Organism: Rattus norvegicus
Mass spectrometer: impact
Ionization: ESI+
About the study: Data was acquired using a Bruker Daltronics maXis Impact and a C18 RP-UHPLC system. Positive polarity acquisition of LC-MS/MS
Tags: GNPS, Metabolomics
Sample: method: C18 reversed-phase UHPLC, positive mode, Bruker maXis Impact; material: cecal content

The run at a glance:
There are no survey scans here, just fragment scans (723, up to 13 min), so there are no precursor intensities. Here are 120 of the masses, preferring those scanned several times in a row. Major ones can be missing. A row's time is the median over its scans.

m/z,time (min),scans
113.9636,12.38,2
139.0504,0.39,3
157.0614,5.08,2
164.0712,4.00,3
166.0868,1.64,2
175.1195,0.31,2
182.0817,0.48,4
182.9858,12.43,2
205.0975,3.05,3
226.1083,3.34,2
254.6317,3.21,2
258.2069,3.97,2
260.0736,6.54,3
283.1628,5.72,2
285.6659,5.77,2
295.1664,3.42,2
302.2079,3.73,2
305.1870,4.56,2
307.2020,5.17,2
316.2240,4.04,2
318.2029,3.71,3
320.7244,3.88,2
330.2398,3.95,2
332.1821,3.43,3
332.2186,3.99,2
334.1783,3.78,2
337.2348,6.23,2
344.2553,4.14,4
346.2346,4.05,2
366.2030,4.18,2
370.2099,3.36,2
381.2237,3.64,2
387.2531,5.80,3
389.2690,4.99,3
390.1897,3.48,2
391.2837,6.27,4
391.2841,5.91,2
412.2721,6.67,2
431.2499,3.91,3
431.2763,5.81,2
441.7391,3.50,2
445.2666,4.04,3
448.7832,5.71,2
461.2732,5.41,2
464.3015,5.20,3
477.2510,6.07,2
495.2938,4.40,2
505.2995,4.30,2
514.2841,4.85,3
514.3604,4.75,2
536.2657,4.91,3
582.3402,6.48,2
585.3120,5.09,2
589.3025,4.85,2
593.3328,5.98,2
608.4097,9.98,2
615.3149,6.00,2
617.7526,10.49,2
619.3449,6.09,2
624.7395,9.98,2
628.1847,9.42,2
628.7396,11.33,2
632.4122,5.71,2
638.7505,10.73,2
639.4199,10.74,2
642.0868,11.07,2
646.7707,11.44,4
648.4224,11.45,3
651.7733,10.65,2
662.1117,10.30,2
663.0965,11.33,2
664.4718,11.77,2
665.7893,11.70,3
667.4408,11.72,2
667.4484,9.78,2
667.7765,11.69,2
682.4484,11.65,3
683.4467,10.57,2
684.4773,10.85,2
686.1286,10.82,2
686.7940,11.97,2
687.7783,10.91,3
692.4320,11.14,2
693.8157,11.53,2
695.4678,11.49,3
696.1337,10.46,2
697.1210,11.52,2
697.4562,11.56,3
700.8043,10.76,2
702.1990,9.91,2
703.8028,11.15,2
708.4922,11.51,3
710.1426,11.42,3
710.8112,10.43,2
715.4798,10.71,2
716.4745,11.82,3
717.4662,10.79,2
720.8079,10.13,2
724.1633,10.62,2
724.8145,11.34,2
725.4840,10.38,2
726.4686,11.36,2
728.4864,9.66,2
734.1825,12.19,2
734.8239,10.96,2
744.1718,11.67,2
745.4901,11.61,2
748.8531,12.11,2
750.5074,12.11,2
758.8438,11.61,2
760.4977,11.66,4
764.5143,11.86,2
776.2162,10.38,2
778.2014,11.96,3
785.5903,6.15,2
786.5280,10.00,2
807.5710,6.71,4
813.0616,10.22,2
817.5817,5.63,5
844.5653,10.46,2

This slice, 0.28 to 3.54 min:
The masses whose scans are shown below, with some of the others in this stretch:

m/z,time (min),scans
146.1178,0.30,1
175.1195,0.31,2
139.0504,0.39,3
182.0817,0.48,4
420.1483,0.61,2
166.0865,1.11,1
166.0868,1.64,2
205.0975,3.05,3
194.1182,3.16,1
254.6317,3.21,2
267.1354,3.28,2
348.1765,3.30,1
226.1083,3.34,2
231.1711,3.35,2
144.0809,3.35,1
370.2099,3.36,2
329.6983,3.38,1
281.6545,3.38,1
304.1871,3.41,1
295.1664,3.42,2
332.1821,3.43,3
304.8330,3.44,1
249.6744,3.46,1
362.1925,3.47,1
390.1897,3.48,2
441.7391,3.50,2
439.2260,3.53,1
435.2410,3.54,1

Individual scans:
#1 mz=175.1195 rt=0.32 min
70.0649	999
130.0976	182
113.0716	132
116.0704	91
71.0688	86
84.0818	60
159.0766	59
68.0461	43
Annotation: Likely Arginine, NC(N)=NCCCC(N)C(=O)O (C6H14N4O2, [M+H]+). Confidence 0.83. Class: Carboxylic acids and derivatives.
Peak formulas, by exact mass: 70.0649 C4H8N+; 84.0818 C5H10N+ loss of CH5N3O2; 113.0716 C5H9N2O+ loss of CH6N2O; 116.0704 C5H10NO2+ from *CCCC(N)C(=O)O; 130.0976 C5H12N3O+ loss of CH3NO
Possible structures for C6H14N4O2 [M+H]+ (probability): Arginine, NC(N)=NCCCC(N)C(=O)O (0.83); other (0.17)

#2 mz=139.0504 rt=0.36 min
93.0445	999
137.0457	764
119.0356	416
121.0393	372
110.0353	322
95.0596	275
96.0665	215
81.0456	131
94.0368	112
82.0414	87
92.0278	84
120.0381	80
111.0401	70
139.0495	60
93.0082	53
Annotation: Likely formula C6H6N2O2 ([M+H]+, ion C6H7N2O2+).

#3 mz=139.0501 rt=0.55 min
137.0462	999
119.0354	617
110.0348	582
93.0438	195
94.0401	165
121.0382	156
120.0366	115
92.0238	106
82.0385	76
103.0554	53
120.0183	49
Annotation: Likely formula C6H6N2O2 ([M+H]+, ion C6H7N2O2+). Some main peaks are unassigned, so the spectrum may be mixed.

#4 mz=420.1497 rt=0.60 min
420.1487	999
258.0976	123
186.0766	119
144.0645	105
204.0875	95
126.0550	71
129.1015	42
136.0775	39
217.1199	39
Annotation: Tentative composition C15H27NNaO11+. A better scan would help confirm this. Confidence 0.65.
Peak formulas, by exact mass: 126.0550 C6H8NO2+; 136.0775 C8H10NO+; 186.0766 C8H12NO4+; 204.0875 C8H14NO5+; 420.1487 C15H27NNaO11+ precursor

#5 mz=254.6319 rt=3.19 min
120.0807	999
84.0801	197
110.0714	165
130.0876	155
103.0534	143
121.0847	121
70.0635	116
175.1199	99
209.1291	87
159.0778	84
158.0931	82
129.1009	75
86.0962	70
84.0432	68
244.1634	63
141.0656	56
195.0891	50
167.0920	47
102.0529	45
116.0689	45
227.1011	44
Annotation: No confident formula. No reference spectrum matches.

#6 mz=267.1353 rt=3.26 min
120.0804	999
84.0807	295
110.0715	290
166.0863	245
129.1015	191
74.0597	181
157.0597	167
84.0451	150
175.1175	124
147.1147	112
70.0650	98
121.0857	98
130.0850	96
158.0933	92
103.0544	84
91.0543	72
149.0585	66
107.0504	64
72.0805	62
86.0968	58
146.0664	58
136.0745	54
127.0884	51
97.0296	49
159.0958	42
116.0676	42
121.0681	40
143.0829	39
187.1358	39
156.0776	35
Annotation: Tentatively H-Thr-Phe-OH, CC(O)C(N)C(=O)NC(Cc1ccccc1)C(=O)O or a related isomer (C13H18N2O4, [M+H]+). Confidence 0.58. Class: Carboxylic acids and derivatives.
Peak formulas, by exact mass: 70.0650 C4H8N+; 72.0805 C4H10N+; 74.0597 C3H8NO+; 84.0451 C4H6NO+; 84.0807 C5H10N+; 86.0968 C5H12N+; 91.0543 C7H7+; 97.0296 C5H5O2+; 103.0544 C8H7+; 107.0504 C7H7O+; 120.0804 C8H10N+; 127.0884 C6H11N2O+; 129.1015 C6H13N2O+; 130.0850 C6H12NO2+; 136.0745 C8H10NO+; 147.1147 C6H15N2O2+; 149.0585 C9H9O2+; 157.0597 C6H9N2O3+; 166.0863 C9H12NO2+
Possible structures for C13H18N2O4 [M+H]+ (probability): H-Thr-Phe-OH, CC(O)C(N)C(=O)NC(Cc1ccccc1)C(=O)O (0.21); other (0.79)

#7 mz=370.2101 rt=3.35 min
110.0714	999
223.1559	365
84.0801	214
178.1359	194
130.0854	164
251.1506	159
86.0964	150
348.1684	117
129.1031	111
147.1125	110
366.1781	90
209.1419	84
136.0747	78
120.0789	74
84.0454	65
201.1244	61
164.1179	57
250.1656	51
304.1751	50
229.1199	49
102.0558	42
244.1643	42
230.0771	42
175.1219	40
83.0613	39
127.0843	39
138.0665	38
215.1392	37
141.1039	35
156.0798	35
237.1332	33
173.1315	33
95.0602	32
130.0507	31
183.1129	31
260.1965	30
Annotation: Tentatively CC(C)CC(NC(=O)C(NC(=O)C(N)Cc1cnc[nH]1)C(C)O)C(=O)O or a related isomer (C16H27N5O5, [M+H]+). Confidence 0.50.
Peak formulas, by exact mass: 84.0454 C4H6NO+; 84.0801 C5H10N+; 86.0964 C5H12N+; 102.0558 C4H8NO2+; 110.0714 C5H8N3+; 129.1031 C6H13N2O+; 130.0854 C6H12NO2+; 136.0747 C8H10NO+; 147.1125 C6H15N2O2+; 164.1179 C9H14N3+; 201.1244 C9H17N2O3+; 230.0771 C8H12N3O5+; 244.1643 C11H22N3O3+; 251.1506 C12H19N4O2+; 304.1751 C15H22N5O2+

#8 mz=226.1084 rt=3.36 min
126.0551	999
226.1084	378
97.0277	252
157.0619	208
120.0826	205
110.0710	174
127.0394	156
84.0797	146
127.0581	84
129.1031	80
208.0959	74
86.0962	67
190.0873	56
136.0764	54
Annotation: Tentative composition C11H16NO4+. Confidence 0.65.
Peak formulas, by exact mass: 84.0797 C5H10N+; 86.0962 C5H12N+; 97.0277 C5H5O2+; 120.0826 C8H10N+; 126.0551 C6H8NO2+; 127.0394 C6H7O3+ loss of C5H9NO; 136.0764 C8H10NO+ loss of C3H6O3; 190.0873 C11H12NO2+ loss of 2 H2O; 208.0959 C11H14NO3+ loss of H2O; 226.1084 C11H16NO4+ precursor

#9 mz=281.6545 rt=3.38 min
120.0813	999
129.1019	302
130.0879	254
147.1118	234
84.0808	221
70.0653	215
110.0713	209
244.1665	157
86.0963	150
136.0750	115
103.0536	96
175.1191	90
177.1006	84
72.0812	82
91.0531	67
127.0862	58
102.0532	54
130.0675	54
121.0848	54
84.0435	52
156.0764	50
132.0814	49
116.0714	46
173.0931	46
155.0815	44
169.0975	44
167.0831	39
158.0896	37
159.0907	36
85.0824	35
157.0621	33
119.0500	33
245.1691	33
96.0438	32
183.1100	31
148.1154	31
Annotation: Fragments with one fitting formula: 72.0812 C4H10N+, 70.0653 C4H8N+. Commonly read as 70.0653 (proline immonium), though other structures fit. No confident formula. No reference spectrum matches.

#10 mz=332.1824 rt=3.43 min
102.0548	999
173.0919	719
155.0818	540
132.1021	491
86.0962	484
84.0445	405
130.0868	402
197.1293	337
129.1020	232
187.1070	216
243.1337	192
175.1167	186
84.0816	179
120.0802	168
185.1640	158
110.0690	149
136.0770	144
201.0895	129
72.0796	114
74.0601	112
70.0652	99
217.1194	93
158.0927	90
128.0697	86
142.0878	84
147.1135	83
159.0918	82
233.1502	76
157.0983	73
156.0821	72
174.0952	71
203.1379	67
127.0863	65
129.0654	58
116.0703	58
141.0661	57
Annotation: Likely formula C14H25N3O6 ([M+H]+, ion C14H26N3O6+). Confidence 0.82.
Peak formulas, by exact mass: 70.0652 C4H8N+; 72.0796 C4H10N+; 74.0601 C3H8NO+; 84.0445 C4H6NO+; 84.0816 C5H10N+; 86.0962 C5H12N+; 102.0548 C4H8NO2+; 116.0703 C5H10NO2+; 120.0802 C8H10N+; 127.0863 C6H11N2O+; 128.0697 C6H10NO2+; 129.0654 C5H9N2O2+; 129.1020 C6H13N2O+; 130.0868 C6H12NO2+; 132.1021 C6H14NO2+; 136.0770 C8H10NO+; 141.0661 C6H9N2O2+; 142.0878 C7H12NO2+; 147.1135 C6H15N2O2+; 155.0818 C7H11N2O2+; 156.0821 C11H10N+; 157.0983 C7H13N2O2+; 158.0927 C6H12N3O2+; 159.0918 C10H11N2+; 173.0919 C7H13N2O3+; 185.1640 C10H21N2O+; 187.1070 C8H15N2O3+; 197.1293 C10H17N2O2+; 203.1379 C9H19N2O3+; 217.1194 C9H17N2O4+; 233.1502 C10H21N2O4+ loss of C4H5NO2; 243.1337 C11H19N2O4+ loss of C3H7NO2

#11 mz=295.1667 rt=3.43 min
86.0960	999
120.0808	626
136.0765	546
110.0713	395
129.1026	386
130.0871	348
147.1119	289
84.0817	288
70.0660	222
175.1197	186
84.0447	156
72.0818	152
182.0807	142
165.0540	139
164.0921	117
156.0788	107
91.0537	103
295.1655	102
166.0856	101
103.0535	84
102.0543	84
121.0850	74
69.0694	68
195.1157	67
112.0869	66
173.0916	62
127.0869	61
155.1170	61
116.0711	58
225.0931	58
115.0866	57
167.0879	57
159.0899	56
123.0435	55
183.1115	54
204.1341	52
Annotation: [M+H]+ of C15H22N2O4; probably H-Leu-Tyr-OH, CC(C)CC(N)C(=O)NC(Cc1ccc(O)cc1)C(=O)O or a near isomer. Confidence 0.78. Class: Carboxylic acids and derivatives.
Peak formulas, by exact mass: 69.0694 C5H9+; 70.0660 C4H8N+; 72.0818 C4H10N+; 84.0447 C4H6NO+; 84.0817 C5H10N+; 86.0960 C5H12N+; 91.0537 C7H7+; 102.0543 C4H8NO2+; 103.0535 C8H7+; 115.0866 C5H11N2O+; 116.0711 C5H10NO2+; 120.0808 C8H10N+; 123.0435 C7H7O2+; 127.0869 C6H11N2O+; 129.1026 C6H13N2O+; 130.0871 C6H12NO2+; 136.0765 C8H10NO+; 147.1119 C6H15N2O2+; 155.1170 C8H15N2O+; 159.0899 C10H11N2+; 164.0921 C6H14NO4+; 165.0540 C9H9O3+; 166.0856 C9H12NO2+; 173.0916 C7H13N2O3+; 182.0807 C9H12NO3+; 183.1115 C9H15N2O2+; 295.1655 C15H23N2O4+ precursor
Possible structures for C15H22N2O4 [M+H]+ (probability): H-Leu-Tyr-OH, CC(C)CC(N)C(=O)NC(Cc1ccc(O)cc1)C(=O)O (0.12); 2-(6-aminohexanoylamino)-3-(4-hydroxyphenyl)propanoic acid, NCCCCCC(=O)NC(Cc1ccc(O)cc1)C(=O)O (0.05); other (0.83)

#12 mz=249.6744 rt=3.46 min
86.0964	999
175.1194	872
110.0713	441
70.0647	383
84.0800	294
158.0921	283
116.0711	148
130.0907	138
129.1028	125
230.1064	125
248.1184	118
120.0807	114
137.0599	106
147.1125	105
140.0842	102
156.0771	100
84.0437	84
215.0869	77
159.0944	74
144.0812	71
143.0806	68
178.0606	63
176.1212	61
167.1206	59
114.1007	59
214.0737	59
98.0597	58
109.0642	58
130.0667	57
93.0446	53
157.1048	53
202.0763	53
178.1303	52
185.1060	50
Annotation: No confident formula. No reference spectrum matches.

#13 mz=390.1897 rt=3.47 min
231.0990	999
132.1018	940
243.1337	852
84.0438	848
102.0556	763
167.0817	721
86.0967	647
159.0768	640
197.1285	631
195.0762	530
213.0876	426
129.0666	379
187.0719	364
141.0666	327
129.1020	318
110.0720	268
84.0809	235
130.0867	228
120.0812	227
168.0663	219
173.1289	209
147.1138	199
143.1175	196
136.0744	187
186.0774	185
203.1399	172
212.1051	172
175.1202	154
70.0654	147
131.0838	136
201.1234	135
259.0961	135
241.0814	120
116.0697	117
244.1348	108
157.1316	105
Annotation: Tentatively Glu-Glu-Ile, CCC(C)C(NC(=O)C(CCC(=O)O)NC(=O)C(N)CCC(=O)O)C(=O)O or a related isomer (C16H27N3O8, [M+H]+). Confidence 0.51.
Peak formulas, by exact mass: 70.0654 C4H8N+; 84.0438 C4H6NO+; 84.0809 C5H10N+; 86.0967 C5H12N+; 102.0556 C4H8NO2+; 110.0720 C5H8N3+; 116.0697 C5H10NO2+; 120.0812 C8H10N+; 129.0666 C5H9N2O2+; 129.1020 C6H13N2O+; 130.0867 C6H12NO2+; 131.0838 C10H11+; 132.1018 C6H14NO2+; 136.0744 C8H10NO+; 141.0666 C6H9N2O2+; 143.1175 C7H15N2O+; 147.1138 C6H15N2O2+; 159.0768 C6H11N2O3+; 167.0817 C8H11N2O2+; 168.0663 C8H10NO3+; 173.1289 C8H17N2O2+; 186.0774 C8H12NO4+; 187.0719 C7H11N2O4+; 195.0762 C9H11N2O3+; 197.1285 C10H17N2O2+; 201.1234 C9H17N2O3+; 203.1399 C9H19N2O3+; 213.0876 C9H13N2O4+; 241.0814 C10H13N2O5+; 243.1337 C11H19N2O4+; 259.0961 C15H15O4+

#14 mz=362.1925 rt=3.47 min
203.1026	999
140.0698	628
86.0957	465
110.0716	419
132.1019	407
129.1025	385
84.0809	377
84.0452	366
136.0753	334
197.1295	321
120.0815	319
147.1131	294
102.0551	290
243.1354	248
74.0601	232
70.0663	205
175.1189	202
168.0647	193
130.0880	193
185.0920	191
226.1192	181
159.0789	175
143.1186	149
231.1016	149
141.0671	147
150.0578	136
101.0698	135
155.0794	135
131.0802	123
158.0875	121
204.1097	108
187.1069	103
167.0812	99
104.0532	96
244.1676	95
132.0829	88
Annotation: Likely formula C15H27N3O7 ([M+H]+, ion C15H28N3O7+). Confidence 0.91.
Peak formulas, by exact mass: 70.0663 C4H8N+; 74.0601 C3H8NO+; 84.0452 C4H6NO+; 84.0809 C5H10N+; 86.0957 C5H12N+; 101.0698 C4H9N2O+; 102.0551 C4H8NO2+; 110.0716 C5H8N3+; 120.0815 C8H10N+; 129.1025 C6H13N2O+; 130.0880 C6H12NO2+; 131.0802 C5H11N2O2+; 132.1019 C6H14NO2+; 136.0753 C8H10NO+; 140.0698 C7H10NO2+; 141.0671 C6H9N2O2+; 143.1186 C7H15N2O+; 147.1131 C6H15N2O2+; 167.0812 C8H11N2O2+; 168.0647 C8H10NO3+; 185.0920 C8H13N2O3+; 187.1069 C8H15N2O3+; 197.1295 C10H17N2O2+; 203.1026 C8H15N2O4+; 226.1192 C10H16N3O3+; 231.1016 C14H15O3+; 243.1354 C11H19N2O4+; 244.1676 C11H22N3O3+
Possible structures for C15H27N3O7 [M+H]+ (probability): Thr-Glu-Leu, CC(C)CC(NC(=O)C(CCC(=O)O)NC(=O)C(N)C(C)O)C(=O)O (0.25); Thr-Glu-Ile, CCC(C)C(NC(=O)C(CCC(=O)O)NC(=O)C(N)C(C)O)C(=O)O (0.09); other (0.66)

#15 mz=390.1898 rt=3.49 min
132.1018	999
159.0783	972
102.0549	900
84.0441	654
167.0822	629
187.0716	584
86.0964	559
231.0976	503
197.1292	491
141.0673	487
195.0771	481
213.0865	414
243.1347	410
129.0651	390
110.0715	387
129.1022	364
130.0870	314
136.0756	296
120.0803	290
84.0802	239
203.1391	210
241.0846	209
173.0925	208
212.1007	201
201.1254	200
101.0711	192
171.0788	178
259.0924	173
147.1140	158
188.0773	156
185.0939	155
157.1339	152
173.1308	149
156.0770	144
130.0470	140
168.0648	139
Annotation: Tentatively Glu-Glu-Ile, CCC(C)C(NC(=O)C(CCC(=O)O)NC(=O)C(N)CCC(=O)O)C(=O)O or a related isomer (C16H27N3O8, [M+H]+). Confidence 0.51.
Peak formulas, by exact mass: 84.0441 C4H6NO+; 84.0802 C5H10N+; 86.0964 C5H12N+; 101.0711 C4H9N2O+; 102.0549 C4H8NO2+; 110.0715 C5H8N3+; 120.0803 C8H10N+; 129.0651 C5H9N2O2+; 129.1022 C6H13N2O+; 130.0870 C6H12NO2+; 132.1018 C6H14NO2+; 136.0756 C8H10NO+; 141.0673 C6H9N2O2+; 147.1140 C6H15N2O2+; 156.0770 C6H10N3O2+; 157.1339 C8H17N2O+; 167.0822 C8H11N2O2+; 168.0648 C8H10NO3+; 173.0925 C7H13N2O3+; 173.1308 C13H17+; 187.0716 C7H11N2O4+; 195.0771 C9H11N2O3+; 197.1292 C10H17N2O2+; 203.1391 C9H19N2O3+; 213.0865 C9H13N2O4+; 231.0976 C9H15N2O5+; 243.1347 C11H19N2O4+; 259.0924 C10H15N2O6+

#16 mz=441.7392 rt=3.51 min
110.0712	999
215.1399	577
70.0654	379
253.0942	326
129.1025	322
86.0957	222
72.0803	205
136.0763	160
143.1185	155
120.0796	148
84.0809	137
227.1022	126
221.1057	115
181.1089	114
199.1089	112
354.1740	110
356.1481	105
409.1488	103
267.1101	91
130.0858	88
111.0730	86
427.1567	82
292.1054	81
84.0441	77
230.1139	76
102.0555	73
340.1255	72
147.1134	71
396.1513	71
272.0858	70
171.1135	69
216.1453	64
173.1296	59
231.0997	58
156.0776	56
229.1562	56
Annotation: Fragments with one fitting formula: 102.0555 C4H8NO2+, 86.0957 C5H12N+, 84.0809 C5H10N+, 72.0803 C4H10N+, 70.0654 C4H8N+. Commonly read as 86.0957 (leucine or isoleucine immonium), 70.0654 (proline immonium), though other structures fit. No confident formula. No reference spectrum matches.

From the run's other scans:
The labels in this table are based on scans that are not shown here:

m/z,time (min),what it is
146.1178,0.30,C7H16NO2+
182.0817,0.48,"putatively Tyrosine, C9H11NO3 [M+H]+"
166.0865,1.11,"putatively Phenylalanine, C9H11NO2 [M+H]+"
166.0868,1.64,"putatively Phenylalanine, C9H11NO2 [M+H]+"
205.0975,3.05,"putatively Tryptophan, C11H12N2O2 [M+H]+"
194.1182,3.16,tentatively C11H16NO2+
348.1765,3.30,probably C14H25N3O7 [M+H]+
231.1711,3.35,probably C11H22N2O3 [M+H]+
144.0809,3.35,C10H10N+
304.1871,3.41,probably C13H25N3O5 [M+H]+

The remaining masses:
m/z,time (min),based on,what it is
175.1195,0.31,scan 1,"likely Arginine, C6H14N4O2 [M+H]+"
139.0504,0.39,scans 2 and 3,probably C6H6N2O2 [M+H]+
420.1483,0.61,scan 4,tentatively C15H27NNaO11+
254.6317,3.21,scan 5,unknown
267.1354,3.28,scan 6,"tentatively H-Thr-Phe-OH or an isomer, C13H18N2O4 [M+H]+"
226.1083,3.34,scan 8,tentatively C11H16NO4+
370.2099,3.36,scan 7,"tentatively CC(C)CC(NC(=O)C(NC(=O)C(N)Cc1cnc[nH]1)C(C)O)C(=O)O or an isomer, C16H27N5O5 [M+H]+"
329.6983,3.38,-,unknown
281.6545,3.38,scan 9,unknown
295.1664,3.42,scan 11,"likely H-Leu-Tyr-OH or an isomer, C15H22N2O4 [M+H]+"
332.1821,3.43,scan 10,probably C14H25N3O6 [M+H]+
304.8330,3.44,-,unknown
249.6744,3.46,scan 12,unknown
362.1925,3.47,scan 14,probably C15H27N3O7 [M+H]+
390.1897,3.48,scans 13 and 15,"tentatively Glu-Glu-Ile or an isomer, C16H27N3O8 [M+H]+"
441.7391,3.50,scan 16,unknown
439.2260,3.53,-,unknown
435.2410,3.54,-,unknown